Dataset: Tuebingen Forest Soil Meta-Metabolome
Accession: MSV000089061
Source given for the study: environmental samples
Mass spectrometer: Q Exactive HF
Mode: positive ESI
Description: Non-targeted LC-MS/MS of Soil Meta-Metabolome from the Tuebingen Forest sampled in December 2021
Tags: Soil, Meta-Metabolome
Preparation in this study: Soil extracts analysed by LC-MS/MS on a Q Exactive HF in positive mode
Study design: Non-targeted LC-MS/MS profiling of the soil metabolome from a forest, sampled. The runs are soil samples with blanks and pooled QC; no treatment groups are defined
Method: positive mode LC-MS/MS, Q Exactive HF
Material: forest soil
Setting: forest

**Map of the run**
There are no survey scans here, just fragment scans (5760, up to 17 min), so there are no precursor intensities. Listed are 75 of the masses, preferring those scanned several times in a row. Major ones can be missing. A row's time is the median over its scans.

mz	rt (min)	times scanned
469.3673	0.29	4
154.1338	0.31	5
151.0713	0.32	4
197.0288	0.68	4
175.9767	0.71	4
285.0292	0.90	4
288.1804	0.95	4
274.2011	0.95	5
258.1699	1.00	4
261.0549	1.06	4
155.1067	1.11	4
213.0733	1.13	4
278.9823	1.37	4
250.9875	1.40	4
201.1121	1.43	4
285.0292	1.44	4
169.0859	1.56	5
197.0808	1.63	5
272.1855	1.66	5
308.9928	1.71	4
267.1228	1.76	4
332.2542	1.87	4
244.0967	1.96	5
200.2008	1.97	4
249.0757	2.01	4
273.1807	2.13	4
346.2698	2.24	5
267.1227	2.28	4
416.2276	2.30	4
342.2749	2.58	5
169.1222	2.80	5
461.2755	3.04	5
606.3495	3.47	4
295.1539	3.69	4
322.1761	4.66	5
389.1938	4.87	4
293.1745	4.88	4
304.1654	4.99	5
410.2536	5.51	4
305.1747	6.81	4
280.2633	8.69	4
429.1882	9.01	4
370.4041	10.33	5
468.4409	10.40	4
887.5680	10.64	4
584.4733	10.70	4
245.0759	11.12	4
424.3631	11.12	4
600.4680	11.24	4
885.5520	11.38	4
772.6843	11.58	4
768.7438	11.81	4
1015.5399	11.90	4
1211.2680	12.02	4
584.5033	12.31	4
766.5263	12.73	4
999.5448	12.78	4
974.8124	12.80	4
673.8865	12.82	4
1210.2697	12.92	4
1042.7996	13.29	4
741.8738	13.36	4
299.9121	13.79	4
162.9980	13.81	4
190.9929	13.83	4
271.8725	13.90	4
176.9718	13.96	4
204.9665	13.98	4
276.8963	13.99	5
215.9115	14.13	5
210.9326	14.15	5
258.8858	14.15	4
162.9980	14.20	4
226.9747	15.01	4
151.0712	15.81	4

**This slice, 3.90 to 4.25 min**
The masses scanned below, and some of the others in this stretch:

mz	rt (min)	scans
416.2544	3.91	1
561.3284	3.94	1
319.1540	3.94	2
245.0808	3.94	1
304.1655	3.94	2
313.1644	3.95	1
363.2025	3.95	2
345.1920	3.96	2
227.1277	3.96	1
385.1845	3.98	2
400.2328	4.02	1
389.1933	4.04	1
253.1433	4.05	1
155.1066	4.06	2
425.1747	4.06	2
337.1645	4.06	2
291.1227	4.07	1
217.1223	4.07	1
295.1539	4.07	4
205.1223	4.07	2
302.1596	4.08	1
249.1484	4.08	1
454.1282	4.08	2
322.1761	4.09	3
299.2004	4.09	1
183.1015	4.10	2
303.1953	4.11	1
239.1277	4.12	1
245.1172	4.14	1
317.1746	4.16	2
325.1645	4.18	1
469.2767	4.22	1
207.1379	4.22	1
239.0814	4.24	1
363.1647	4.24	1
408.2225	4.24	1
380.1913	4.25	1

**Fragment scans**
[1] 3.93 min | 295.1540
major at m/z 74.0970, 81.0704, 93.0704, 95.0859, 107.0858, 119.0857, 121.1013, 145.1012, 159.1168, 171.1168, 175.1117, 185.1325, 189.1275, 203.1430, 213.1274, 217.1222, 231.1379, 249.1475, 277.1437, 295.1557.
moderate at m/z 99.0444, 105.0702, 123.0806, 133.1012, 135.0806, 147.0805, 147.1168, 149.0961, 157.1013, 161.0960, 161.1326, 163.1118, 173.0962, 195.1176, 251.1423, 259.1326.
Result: Likely formula C16H22O5 ([M+H]+, ion C16H23O5+).
Assigned peaks:
- 81.0704 C6H9+
- 93.0704 C7H9+
- 95.0859 C7H11+
- 99.0444 C5H7O2+ loss of C11H16O3
- 105.0702 C8H9+ loss of C8H14O5
- 107.0858 C8H11+ loss of C8H12O5
- 119.0857 C9H11+ loss of C7H12O5
- 147.1168 C11H15+ loss of C5H8O5
- 157.1013 C12H13+ loss of C4H10O5
- 161.0960 C11H13O+ loss of C5H10O4
- 161.1326 C12H17+ loss of C4H6O5
- 163.1118 C11H15O+ loss of C5H8O4
- 171.1168 C13H15+ loss of C3H8O5
- 173.0962 C12H13O+ loss of C4H10O4
- 175.1117 C12H15O+ loss of C4H8O4
- 185.1325 C14H17+ loss of C2H6O5
- 189.1275 C13H17O+ loss of C3H6O4
- 195.1176 C15H15+
- 203.1430 C14H19O+ loss of C2H4O4
- 213.1274 C15H17O+
- 217.1222 C14H17O2+ loss of C2H6O3
- 231.1379 C15H19O2+ loss of CH2O2 + H2O
- 259.1326 C16H19O3+ loss of 2 H2O
- 277.1437 C16H21O4+ loss of H2O
- 295.1557 C16H23O5+ (precursor)

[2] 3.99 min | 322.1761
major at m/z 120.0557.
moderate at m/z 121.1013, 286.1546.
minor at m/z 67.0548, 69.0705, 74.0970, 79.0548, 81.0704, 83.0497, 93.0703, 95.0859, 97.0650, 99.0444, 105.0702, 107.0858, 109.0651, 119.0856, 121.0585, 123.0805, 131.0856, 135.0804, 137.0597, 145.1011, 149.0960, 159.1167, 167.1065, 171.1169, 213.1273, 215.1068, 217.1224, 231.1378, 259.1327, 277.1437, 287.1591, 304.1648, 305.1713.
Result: Ion formula probably C16H24N3O4+.
Assigned peaks:
- 74.0970 C4H12N+
- 79.0548 C6H7+
- 93.0703 C7H9+
- 95.0859 C7H11+
- 107.0858 C8H11+
- 120.0557 C6H6N3+

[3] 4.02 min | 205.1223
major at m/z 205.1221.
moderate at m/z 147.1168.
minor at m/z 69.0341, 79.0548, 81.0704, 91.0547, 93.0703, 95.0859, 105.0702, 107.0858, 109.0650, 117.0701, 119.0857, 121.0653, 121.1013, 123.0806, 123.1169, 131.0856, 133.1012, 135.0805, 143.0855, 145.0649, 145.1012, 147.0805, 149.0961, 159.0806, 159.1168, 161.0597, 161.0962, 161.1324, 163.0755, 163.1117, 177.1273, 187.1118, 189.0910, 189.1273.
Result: Composition C13H17O2+; not identified further.
Assigned peaks:
- 69.0341 C4H5O+ loss of C9H12O
- 79.0548 C6H7+ loss of C7H10O2
- 81.0704 C6H9+ loss of C7H8O2
- 91.0547 C7H7+ loss of C6H10O2
- 93.0703 C7H9+ loss of C6H8O2
- 95.0859 C7H11+ loss of C6H6O2
- 105.0702 C8H9+ loss of C5H8O2
- 107.0858 C8H11+ loss of C5H6O2
- 109.0650 C7H9O+ loss of C6H8O
- 117.0701 C9H9+ loss of C4H8O2
- 119.0857 C9H11+ loss of C4H6O2
- 121.0653 C8H9O+ loss of C5H8O
- 123.1169 C9H15+ loss of C4H2O2
- 143.0855 C11H11+ loss of C2H6O2
- 145.0649 C10H9O+ loss of C3H8O
- 147.1168 C11H15+ loss of C2H2O2
- 159.0806 C11H11O+ loss of C2H6O
- 161.0597 C10H9O2+ loss of C3H8
- 161.0962 C11H13O+ loss of C2H4O
- 161.1324 C12H17+ loss of CO2
- 163.0755 C10H11O2+ loss of C3H6
- 163.1117 C11H15O+ loss of C2H2O
- 177.1273 C12H17O+ loss of CO
- 187.1118 C13H15O+ loss of H2O
- 189.0910 C12H13O2+ loss of CH4
- 205.1221 C13H17O2+ (precursor)

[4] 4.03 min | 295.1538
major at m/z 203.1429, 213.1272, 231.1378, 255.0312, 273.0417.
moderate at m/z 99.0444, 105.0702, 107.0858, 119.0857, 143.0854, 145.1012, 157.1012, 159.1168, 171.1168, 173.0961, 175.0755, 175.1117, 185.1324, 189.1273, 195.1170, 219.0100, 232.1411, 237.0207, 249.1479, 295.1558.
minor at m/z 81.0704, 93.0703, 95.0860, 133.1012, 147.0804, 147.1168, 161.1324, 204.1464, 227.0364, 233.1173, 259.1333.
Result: Likely formula C16H22O5 ([M+H]+, ion C16H23O5+).
Assigned peaks:
- 81.0704 C6H9+
- 93.0703 C7H9+
- 95.0860 C7H11+
- 99.0444 C5H7O2+ loss of C11H16O3
- 105.0702 C8H9+ loss of C8H14O5
- 107.0858 C8H11+ loss of C8H12O5
- 119.0857 C9H11+ loss of C7H12O5
- 143.0854 C11H11+ loss of C5H12O5
- 147.1168 C11H15+ loss of C5H8O5
- 157.1012 C12H13+ loss of C4H10O5
- 161.1324 C12H17+ loss of C4H6O5
- 171.1168 C13H15+ loss of C3H8O5
- 173.0961 C12H13O+ loss of C4H10O4
- 175.0755 C11H11O2+ loss of C5H12O3
- 175.1117 C12H15O+ loss of C4H8O4
- 185.1324 C14H17+ loss of C2H6O5
- 189.1273 C13H17O+ loss of C3H6O4
- 195.1170 C15H15+
- 203.1429 C14H19O+ loss of C2H4O4
- 213.1272 C15H17O+
- 231.1378 C15H19O2+ loss of CH2O2 + H2O
- 233.1173 C14H17O3+ loss of C2H6O2
- 259.1333 C16H19O3+ loss of 2 H2O
- 295.1558 C16H23O5+ (precursor)

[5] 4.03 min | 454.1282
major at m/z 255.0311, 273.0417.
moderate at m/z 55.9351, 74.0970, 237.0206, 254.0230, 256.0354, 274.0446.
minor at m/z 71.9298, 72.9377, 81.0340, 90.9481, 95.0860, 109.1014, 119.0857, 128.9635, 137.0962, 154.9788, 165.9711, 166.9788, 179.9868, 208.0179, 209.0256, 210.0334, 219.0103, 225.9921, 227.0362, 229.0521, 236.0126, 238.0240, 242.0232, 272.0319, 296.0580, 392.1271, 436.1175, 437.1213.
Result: Tentative formulas, best first: C19H24N3O8S+, score 0.32. Fragments with one fitting formula: 74.0970 C4H12N+.

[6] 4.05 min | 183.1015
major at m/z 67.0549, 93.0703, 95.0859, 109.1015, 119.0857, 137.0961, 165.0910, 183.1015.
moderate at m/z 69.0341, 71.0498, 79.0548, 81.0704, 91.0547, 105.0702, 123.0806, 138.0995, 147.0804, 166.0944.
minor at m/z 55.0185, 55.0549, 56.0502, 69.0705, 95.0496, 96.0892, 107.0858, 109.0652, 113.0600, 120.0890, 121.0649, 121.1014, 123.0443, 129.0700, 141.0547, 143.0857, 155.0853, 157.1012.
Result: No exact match. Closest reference: Dihydroactinidiolide, CC1(C)CCCC2(C)OC(=O)C=C12 ([M+H]+ 181.1223), shifted by +1.9793 (+O -CH2). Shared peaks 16, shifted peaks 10. Formula C10H14O3, [M+H]+. The scaffold is a hypothesis.
Assigned peaks:
- 55.0185 C3H3O+ loss of C7H12O2
- 55.0549 C4H7+ loss of C6H8O3
- 67.0549 C5H7+ loss of C5H8O3
- 69.0341 C4H5O+ loss of C6H10O2
- 69.0705 C5H9+ loss of C5H6O3
- 71.0498 C4H7O+ loss of C6H8O2
- 79.0548 C6H7+ loss of C4H8O3
- 81.0704 C6H9+ loss of C4H6O3
- 91.0547 C7H7+ loss of C3H8O3
- 93.0703 C7H9+ loss of C3H6O3
- 95.0496 C6H7O+ loss of C4H8O2
- 95.0859 C7H11+ loss of C3H4O3
- 105.0702 C8H9+ loss of C2H6O3
- 107.0858 C8H11+ loss of C2H4O3
- 109.0652 C7H9O+ loss of C3H6O2
- 109.1015 C8H13+ loss of C2H2O3
- 119.0857 C9H11+ loss of CH2O2 + H2O
- 121.0649 C8H9O+ loss of C2H6O2
- 123.0443 C7H7O2+ loss of C3H8O
- 137.0961 C9H13O+ loss of CH2O2
- 141.0547 C7H9O3+ loss of C3H6
- 165.0910 C10H13O2+ loss of H2O
- 183.1015 C10H15O3+ (precursor)

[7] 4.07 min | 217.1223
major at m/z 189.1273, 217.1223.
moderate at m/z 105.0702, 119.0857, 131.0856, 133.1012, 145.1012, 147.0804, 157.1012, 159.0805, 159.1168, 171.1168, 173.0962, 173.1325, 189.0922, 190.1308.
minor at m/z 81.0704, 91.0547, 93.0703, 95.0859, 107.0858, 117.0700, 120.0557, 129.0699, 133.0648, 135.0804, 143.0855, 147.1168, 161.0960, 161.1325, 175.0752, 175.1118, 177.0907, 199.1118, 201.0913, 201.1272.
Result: Composition C14H17O2+; not identified further.
Assigned peaks:
- 81.0704 C6H9+ loss of C8H8O2
- 91.0547 C7H7+ loss of C7H10O2
- 93.0703 C7H9+ loss of C7H8O2
- 95.0859 C7H11+ loss of C7H6O2
- 105.0702 C8H9+ loss of C6H8O2
- 107.0858 C8H11+ loss of C6H6O2
- 117.0700 C9H9+ loss of C5H8O2
- 119.0857 C9H11+ loss of C5H6O2
- 129.0699 C10H9+ loss of C4H8O2
- 133.0648 C9H9O+ loss of C5H8O
- 143.0855 C11H11+ loss of C3H6O2
- 147.1168 C11H15+ loss of C3H2O2
- 157.1012 C12H13+ loss of C2H4O2
- 159.0805 C11H11O+ loss of C3H6O
- 161.0960 C11H13O+ loss of C3H4O
- 161.1325 C12H17+ loss of C2O2
- 171.1168 C13H15+ loss of CH2O2
- 173.0962 C12H13O+ loss of C2H4O
- 173.1325 C13H17+ loss of CO2
- 175.0752 C11H11O2+ loss of C3H6
- 175.1118 C12H15O+ loss of C2H2O
- 177.0907 C11H13O2+ loss of C3H4
- 189.0922 C12H13O2+ loss of C2H4
- 189.1273 C13H17O+ loss of CO
- 199.1118 C14H15O+ loss of H2O
- 201.0913 C13H13O2+ loss of CH4
- 217.1223 C14H17O2+ (precursor)

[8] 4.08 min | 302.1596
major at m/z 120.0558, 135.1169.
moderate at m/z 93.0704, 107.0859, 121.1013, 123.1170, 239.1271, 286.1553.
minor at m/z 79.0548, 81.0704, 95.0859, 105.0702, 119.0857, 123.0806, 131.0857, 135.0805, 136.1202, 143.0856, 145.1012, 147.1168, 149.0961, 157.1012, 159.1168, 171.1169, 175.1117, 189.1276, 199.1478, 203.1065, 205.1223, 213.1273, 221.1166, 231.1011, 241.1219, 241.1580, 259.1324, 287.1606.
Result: Ion formula probably C14H24NO6+. This spectrum alone may not be enough to confirm it.

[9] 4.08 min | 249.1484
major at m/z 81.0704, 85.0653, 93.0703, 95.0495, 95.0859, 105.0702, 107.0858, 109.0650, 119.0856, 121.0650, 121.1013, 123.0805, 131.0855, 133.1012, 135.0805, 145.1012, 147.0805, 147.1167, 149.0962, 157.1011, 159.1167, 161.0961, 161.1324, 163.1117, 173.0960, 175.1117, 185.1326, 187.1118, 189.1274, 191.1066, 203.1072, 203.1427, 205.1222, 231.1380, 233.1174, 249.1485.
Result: Likely formula C15H20O3 ([M+H]+, ion C15H21O3+).
Ranked candidates for C15H20O3 [M+H]+:
- Eremofortin B, CC(C)=C1CC2(C)C(=CC1=O)C1OC1C(O)C2C (in silico) 21%
- other 79%
Assigned peaks:
- 81.0704 C6H9+ loss of C9H12O3
- 85.0653 C5H9O+ loss of C10H12O2
- 93.0703 C7H9+ loss of C8H12O3
- 95.0495 C6H7O+ loss of C9H14O2
- 95.0859 C7H11+ loss of C8H10O3
- 105.0702 C8H9+ loss of C7H12O3
- 107.0858 C8H11+ loss of C7H10O3
- 109.0650 C7H9O+ loss of C8H12O2
- 119.0856 C9H11+ loss of C6H10O3
- 121.0650 C8H9O+ loss of C7H12O2
- 147.1167 C11H15+ loss of C4H6O3
- 157.1011 C12H13+ loss of C3H8O3
- 161.0961 C11H13O+ loss of C4H8O2
- 161.1324 C12H17+ loss of C3H4O3
- 163.1117 C11H15O+ loss of C4H6O2
- 173.0960 C12H13O+ loss of C3H8O2
- 175.1117 C12H15O+ loss of C3H6O2
- 185.1326 C14H17+ loss of CH2O2 + H2O
- 187.1118 C13H15O+ loss of C2H6O2
- 189.1274 C13H17O+ loss of C2H4O2
- 191.1066 C12H15O2+ loss of C3H6O
- 203.1072 C13H15O2+ loss of C2H6O
- 203.1427 C14H19O+ loss of CH2O2
- 205.1222 C13H17O2+ loss of C2H4O
- 231.1380 C15H19O2+ loss of H2O
- 233.1174 C14H17O3+ loss of CH4
- 249.1485 C15H21O3+ (precursor)

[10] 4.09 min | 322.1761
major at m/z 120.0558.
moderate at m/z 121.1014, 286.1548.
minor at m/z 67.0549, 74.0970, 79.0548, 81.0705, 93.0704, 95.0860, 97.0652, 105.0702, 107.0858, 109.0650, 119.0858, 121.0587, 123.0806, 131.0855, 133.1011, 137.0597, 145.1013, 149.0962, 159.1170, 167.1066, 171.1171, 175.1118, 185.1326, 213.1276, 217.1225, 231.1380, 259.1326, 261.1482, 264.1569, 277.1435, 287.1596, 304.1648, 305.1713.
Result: Ion formula probably C16H24N3O4+.
Assigned peaks:
- 74.0970 C4H12N+
- 79.0548 C6H7+
- 81.0705 C6H9+
- 93.0704 C7H9+
- 95.0860 C7H11+
- 107.0858 C8H11+
- 119.0858 C9H11+
- 120.0558 C6H6N3+
- 137.0597 C8H9O2+ loss of C8H15N3O2
- 231.1380 C15H19O2+ loss of CH5N3O2
- 286.1548 C16H20N3O2+ loss of 2 H2O

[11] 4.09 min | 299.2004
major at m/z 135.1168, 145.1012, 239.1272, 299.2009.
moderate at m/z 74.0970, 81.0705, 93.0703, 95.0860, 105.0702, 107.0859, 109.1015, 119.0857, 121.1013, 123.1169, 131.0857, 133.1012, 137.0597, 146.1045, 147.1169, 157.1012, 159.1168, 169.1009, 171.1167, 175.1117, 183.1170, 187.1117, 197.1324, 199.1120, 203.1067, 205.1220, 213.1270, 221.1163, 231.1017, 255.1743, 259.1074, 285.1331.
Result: Composition C20H27O2+; not identified further.
Ranked candidates:
- hydroxyretinoate, CC(C=CC1=C(C)C(O)CCC1(C)C)=CC=CC(C)=CC(=O)O as [M+H-H2O]+ 15%
- Spongia-13(16),14-dien-19-oic acid, CC1(C(=O)O)CCCC2(C)C1CCC1(C)c3cocc3CCC12 as [M+H-H2O]+ 5%
- CC(C#CC1=C(C)CCCC1(C)C)=CC=CC(C)=CC(=O)O as [M+H]+ 5%
- other 75%
Assigned peaks:
- 81.0705 C6H9+
- 93.0703 C7H9+
- 95.0860 C7H11+
- 105.0702 C8H9+ loss of C12H18O2
- 107.0859 C8H11+ loss of C12H16O2
- 109.1015 C8H13+ loss of C12H14O2
- 119.0857 C9H11+ loss of C11H16O2
- 123.1169 C9H15+ loss of C11H12O2
- 135.1168 C10H15+ loss of C10H12O2
- 137.0597 C8H9O2+ loss of C12H18
- 147.1169 C11H15+ loss of C9H12O2
- 157.1012 C12H13+ loss of C8H14O2
- 169.1009 C13H13+ loss of C7H14O2
- 171.1167 C13H15+ loss of C7H12O2
- 175.1117 C12H15O+ loss of C8H12O
- 183.1170 C14H15+ loss of C6H12O2
- 187.1117 C13H15O+ loss of C7H12O
- 197.1324 C15H17+ loss of C5H10O2
- 199.1120 C14H15O+ loss of C6H12O
- 203.1067 C13H15O2+ loss of C7H12
- 205.1220 C13H17O2+ loss of C7H10
- 213.1270 C15H17O+ loss of C5H10O
- 255.1743 C18H23O+ loss of C2H4O
- 299.2009 C20H27O2+ (precursor)

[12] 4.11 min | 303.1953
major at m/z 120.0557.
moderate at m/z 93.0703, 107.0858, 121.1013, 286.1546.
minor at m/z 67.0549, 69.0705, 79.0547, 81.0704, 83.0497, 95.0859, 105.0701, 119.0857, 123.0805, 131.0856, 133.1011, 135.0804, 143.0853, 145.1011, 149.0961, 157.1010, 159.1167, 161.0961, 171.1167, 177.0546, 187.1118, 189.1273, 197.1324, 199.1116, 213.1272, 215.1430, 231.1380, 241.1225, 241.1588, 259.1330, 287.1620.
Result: Composition C19H27O3+; not identified further.

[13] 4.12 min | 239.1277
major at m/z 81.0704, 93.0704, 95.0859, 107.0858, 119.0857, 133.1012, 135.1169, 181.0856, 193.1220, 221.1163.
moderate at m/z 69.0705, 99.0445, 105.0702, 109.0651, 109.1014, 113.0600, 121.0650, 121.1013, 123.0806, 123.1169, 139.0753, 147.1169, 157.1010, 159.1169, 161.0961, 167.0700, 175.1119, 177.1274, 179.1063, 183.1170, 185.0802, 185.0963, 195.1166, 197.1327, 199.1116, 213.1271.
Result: Composition C13H19O4+; not identified further.
Assigned peaks:
- 69.0705 C5H9+ loss of C8H10O4
- 81.0704 C6H9+ loss of C7H10O4
- 93.0704 C7H9+ loss of C6H10O4
- 95.0859 C7H11+ loss of C6H8O4
- 99.0445 C5H7O2+ loss of C8H12O2
- 105.0702 C8H9+ loss of C5H10O4
- 107.0858 C8H11+ loss of C5H8O4
- 109.0651 C7H9O+ loss of C6H10O3
- 109.1014 C8H13+ loss of C5H6O4
- 113.0600 C6H9O2+ loss of C7H10O2
- 119.0857 C9H11+ loss of C4H8O4
- 121.0650 C8H9O+ loss of C5H10O3
- 123.1169 C9H15+ loss of C4H4O4
- 135.1169 C10H15+ loss of C3H4O4
- 139.0753 C8H11O2+ loss of C5H8O2
- 147.1169 C11H15+ loss of C2H4O4
- 157.1010 C12H13+
- 161.0961 C11H13O+ loss of C2H6O3
- 167.0700 C9H11O3+ loss of C4H8O
- 175.1119 C12H15O+ loss of CH2O2 + H2O
- 177.1274 C12H17O+ loss of CH2O3
- 179.1063 C11H15O2+ loss of C2H4O2
- 181.0856 C10H13O3+ loss of C3H6O
- 185.0963 C13H13O+ loss of 3 H2O
- 193.1220 C12H17O2+ loss of CH2O2

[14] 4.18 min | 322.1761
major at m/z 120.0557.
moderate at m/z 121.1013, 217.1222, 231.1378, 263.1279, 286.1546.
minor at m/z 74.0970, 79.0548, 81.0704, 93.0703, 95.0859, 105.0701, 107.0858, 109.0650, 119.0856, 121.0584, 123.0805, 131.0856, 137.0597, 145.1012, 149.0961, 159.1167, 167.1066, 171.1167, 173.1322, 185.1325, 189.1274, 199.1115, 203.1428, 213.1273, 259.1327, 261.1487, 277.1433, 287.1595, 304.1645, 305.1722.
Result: Ion formula probably C16H24N3O4+.
Assigned peaks:
- 74.0970 C4H12N+
- 79.0548 C6H7+
- 81.0704 C6H9+
- 93.0703 C7H9+
- 95.0859 C7H11+
- 105.0701 C8H9+
- 107.0858 C8H11+
- 119.0856 C9H11+
- 120.0557 C6H6N3+
- 137.0597 C8H9O2+ loss of C8H15N3O2
- 167.1066 C10H15O2+ loss of C6H9N3O2
- 171.1167 C13H15+ loss of C3H9N3O4
- 173.1322 C13H17+ loss of C3H7N3O4
- 185.1325 C14H17+ loss of C2H7N3O4
- 199.1115 C14H15O+ loss of C2H9N3O3
- 213.1273 C15H17O+ loss of CH7N3O3
- 217.1222 C14H17O2+ loss of C2H7N3O2
- 231.1378 C15H19O2+ loss of CH5N3O2
- 263.1279 C15H19O4+ loss of CH5N3

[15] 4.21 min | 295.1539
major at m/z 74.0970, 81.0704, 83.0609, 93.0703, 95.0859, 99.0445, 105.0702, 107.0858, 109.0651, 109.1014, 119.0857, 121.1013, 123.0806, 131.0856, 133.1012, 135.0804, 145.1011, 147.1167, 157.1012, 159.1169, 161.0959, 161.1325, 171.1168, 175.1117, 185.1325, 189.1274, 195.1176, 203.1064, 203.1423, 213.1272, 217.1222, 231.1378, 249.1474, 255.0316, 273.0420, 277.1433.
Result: Likely formula C16H22O5 ([M+H]+, ion C16H23O5+).
Ranked candidates for C16H22O5 [M+H]+:
- Oidiolactone e, CC1(C(=O)O)CCCC2(C)C3CC(=O)OCC3(O)C=CC12 8%
- CC1CCC2C(C)C(=O)OC3OC4(C)CCC1C32C(=O)O4 6%
- CC1=C(C=O)OC2OC3(C)CCC4C(C)CCC1C24OO3 5%
- other 81%
Assigned peaks:
- 81.0704 C6H9+
- 93.0703 C7H9+
- 95.0859 C7H11+
- 99.0445 C5H7O2+ loss of C11H16O3
- 105.0702 C8H9+ loss of C8H14O5
- 107.0858 C8H11+ loss of C8H12O5
- 109.0651 C7H9O+ loss of C9H14O4
- 109.1014 C8H13+ loss of C8H10O5
- 119.0857 C9H11+ loss of C7H12O5
- 147.1167 C11H15+ loss of C5H8O5
- 157.1012 C12H13+ loss of C4H10O5
- 161.0959 C11H13O+ loss of C5H10O4
- 161.1325 C12H17+ loss of C4H6O5
- 171.1168 C13H15+ loss of C3H8O5
- 175.1117 C12H15O+ loss of C4H8O4
- 185.1325 C14H17+ loss of C2H6O5
- 189.1274 C13H17O+ loss of C3H6O4
- 195.1176 C15H15+
- 203.1064 C13H15O2+ loss of C3H8O3
- 213.1272 C15H17O+
- 217.1222 C14H17O2+ loss of C2H6O3
- 231.1378 C15H19O2+ loss of CH2O2 + H2O
- 277.1433 C16H21O4+ loss of H2O

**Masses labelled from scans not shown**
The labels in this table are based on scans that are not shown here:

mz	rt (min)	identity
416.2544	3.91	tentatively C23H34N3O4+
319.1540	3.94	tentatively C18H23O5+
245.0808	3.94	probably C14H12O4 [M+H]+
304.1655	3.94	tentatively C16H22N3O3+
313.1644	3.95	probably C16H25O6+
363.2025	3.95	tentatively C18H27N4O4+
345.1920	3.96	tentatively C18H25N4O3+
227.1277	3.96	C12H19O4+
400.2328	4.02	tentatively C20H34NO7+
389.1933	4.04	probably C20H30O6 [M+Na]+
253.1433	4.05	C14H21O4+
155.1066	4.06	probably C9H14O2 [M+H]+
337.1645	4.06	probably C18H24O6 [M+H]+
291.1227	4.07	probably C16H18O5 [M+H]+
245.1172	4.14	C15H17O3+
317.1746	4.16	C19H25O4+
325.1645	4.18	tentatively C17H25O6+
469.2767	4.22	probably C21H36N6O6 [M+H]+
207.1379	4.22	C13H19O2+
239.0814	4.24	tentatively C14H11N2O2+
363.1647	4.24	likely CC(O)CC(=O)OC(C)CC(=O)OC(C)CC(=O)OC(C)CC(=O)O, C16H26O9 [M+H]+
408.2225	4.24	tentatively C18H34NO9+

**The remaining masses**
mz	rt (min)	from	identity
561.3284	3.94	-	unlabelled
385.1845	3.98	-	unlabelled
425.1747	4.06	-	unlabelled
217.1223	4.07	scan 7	C14H17O2+
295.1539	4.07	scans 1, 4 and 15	probably C16H22O5 [M+H]+
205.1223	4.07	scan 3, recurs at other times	C13H17O2+ (perhaps background, or a peak's tail)
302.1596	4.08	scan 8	tentatively C14H24NO6+
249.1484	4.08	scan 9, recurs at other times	probably C15H20O3 [M+H]+ (perhaps background, or a peak's tail)
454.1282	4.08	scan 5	unlabelled
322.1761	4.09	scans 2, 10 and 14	tentatively C16H24N3O4+
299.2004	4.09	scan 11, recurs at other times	C20H27O2+ (perhaps background, or a peak's tail)
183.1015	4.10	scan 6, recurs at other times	probably C10H14O3 [M+H]+ (perhaps background, or a peak's tail)
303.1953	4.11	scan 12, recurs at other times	probably C19H27O3+ (perhaps background, or a peak's tail)
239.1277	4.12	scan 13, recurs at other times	C13H19O4+ (perhaps background, or a peak's tail)
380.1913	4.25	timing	probably [M+NH4]+ of the molecule that gives 363.1647 (C16H26O9)

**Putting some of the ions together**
- At 4.24 min, 2 masses probably come from one molecule, likely CC(O)CC(=O)OC(C)CC(=O)OC(C)CC(=O)OC(C)CC(=O)O (C16H26O9): 363.1647 [M+H]+ and 380.1913 [M+NH4]+.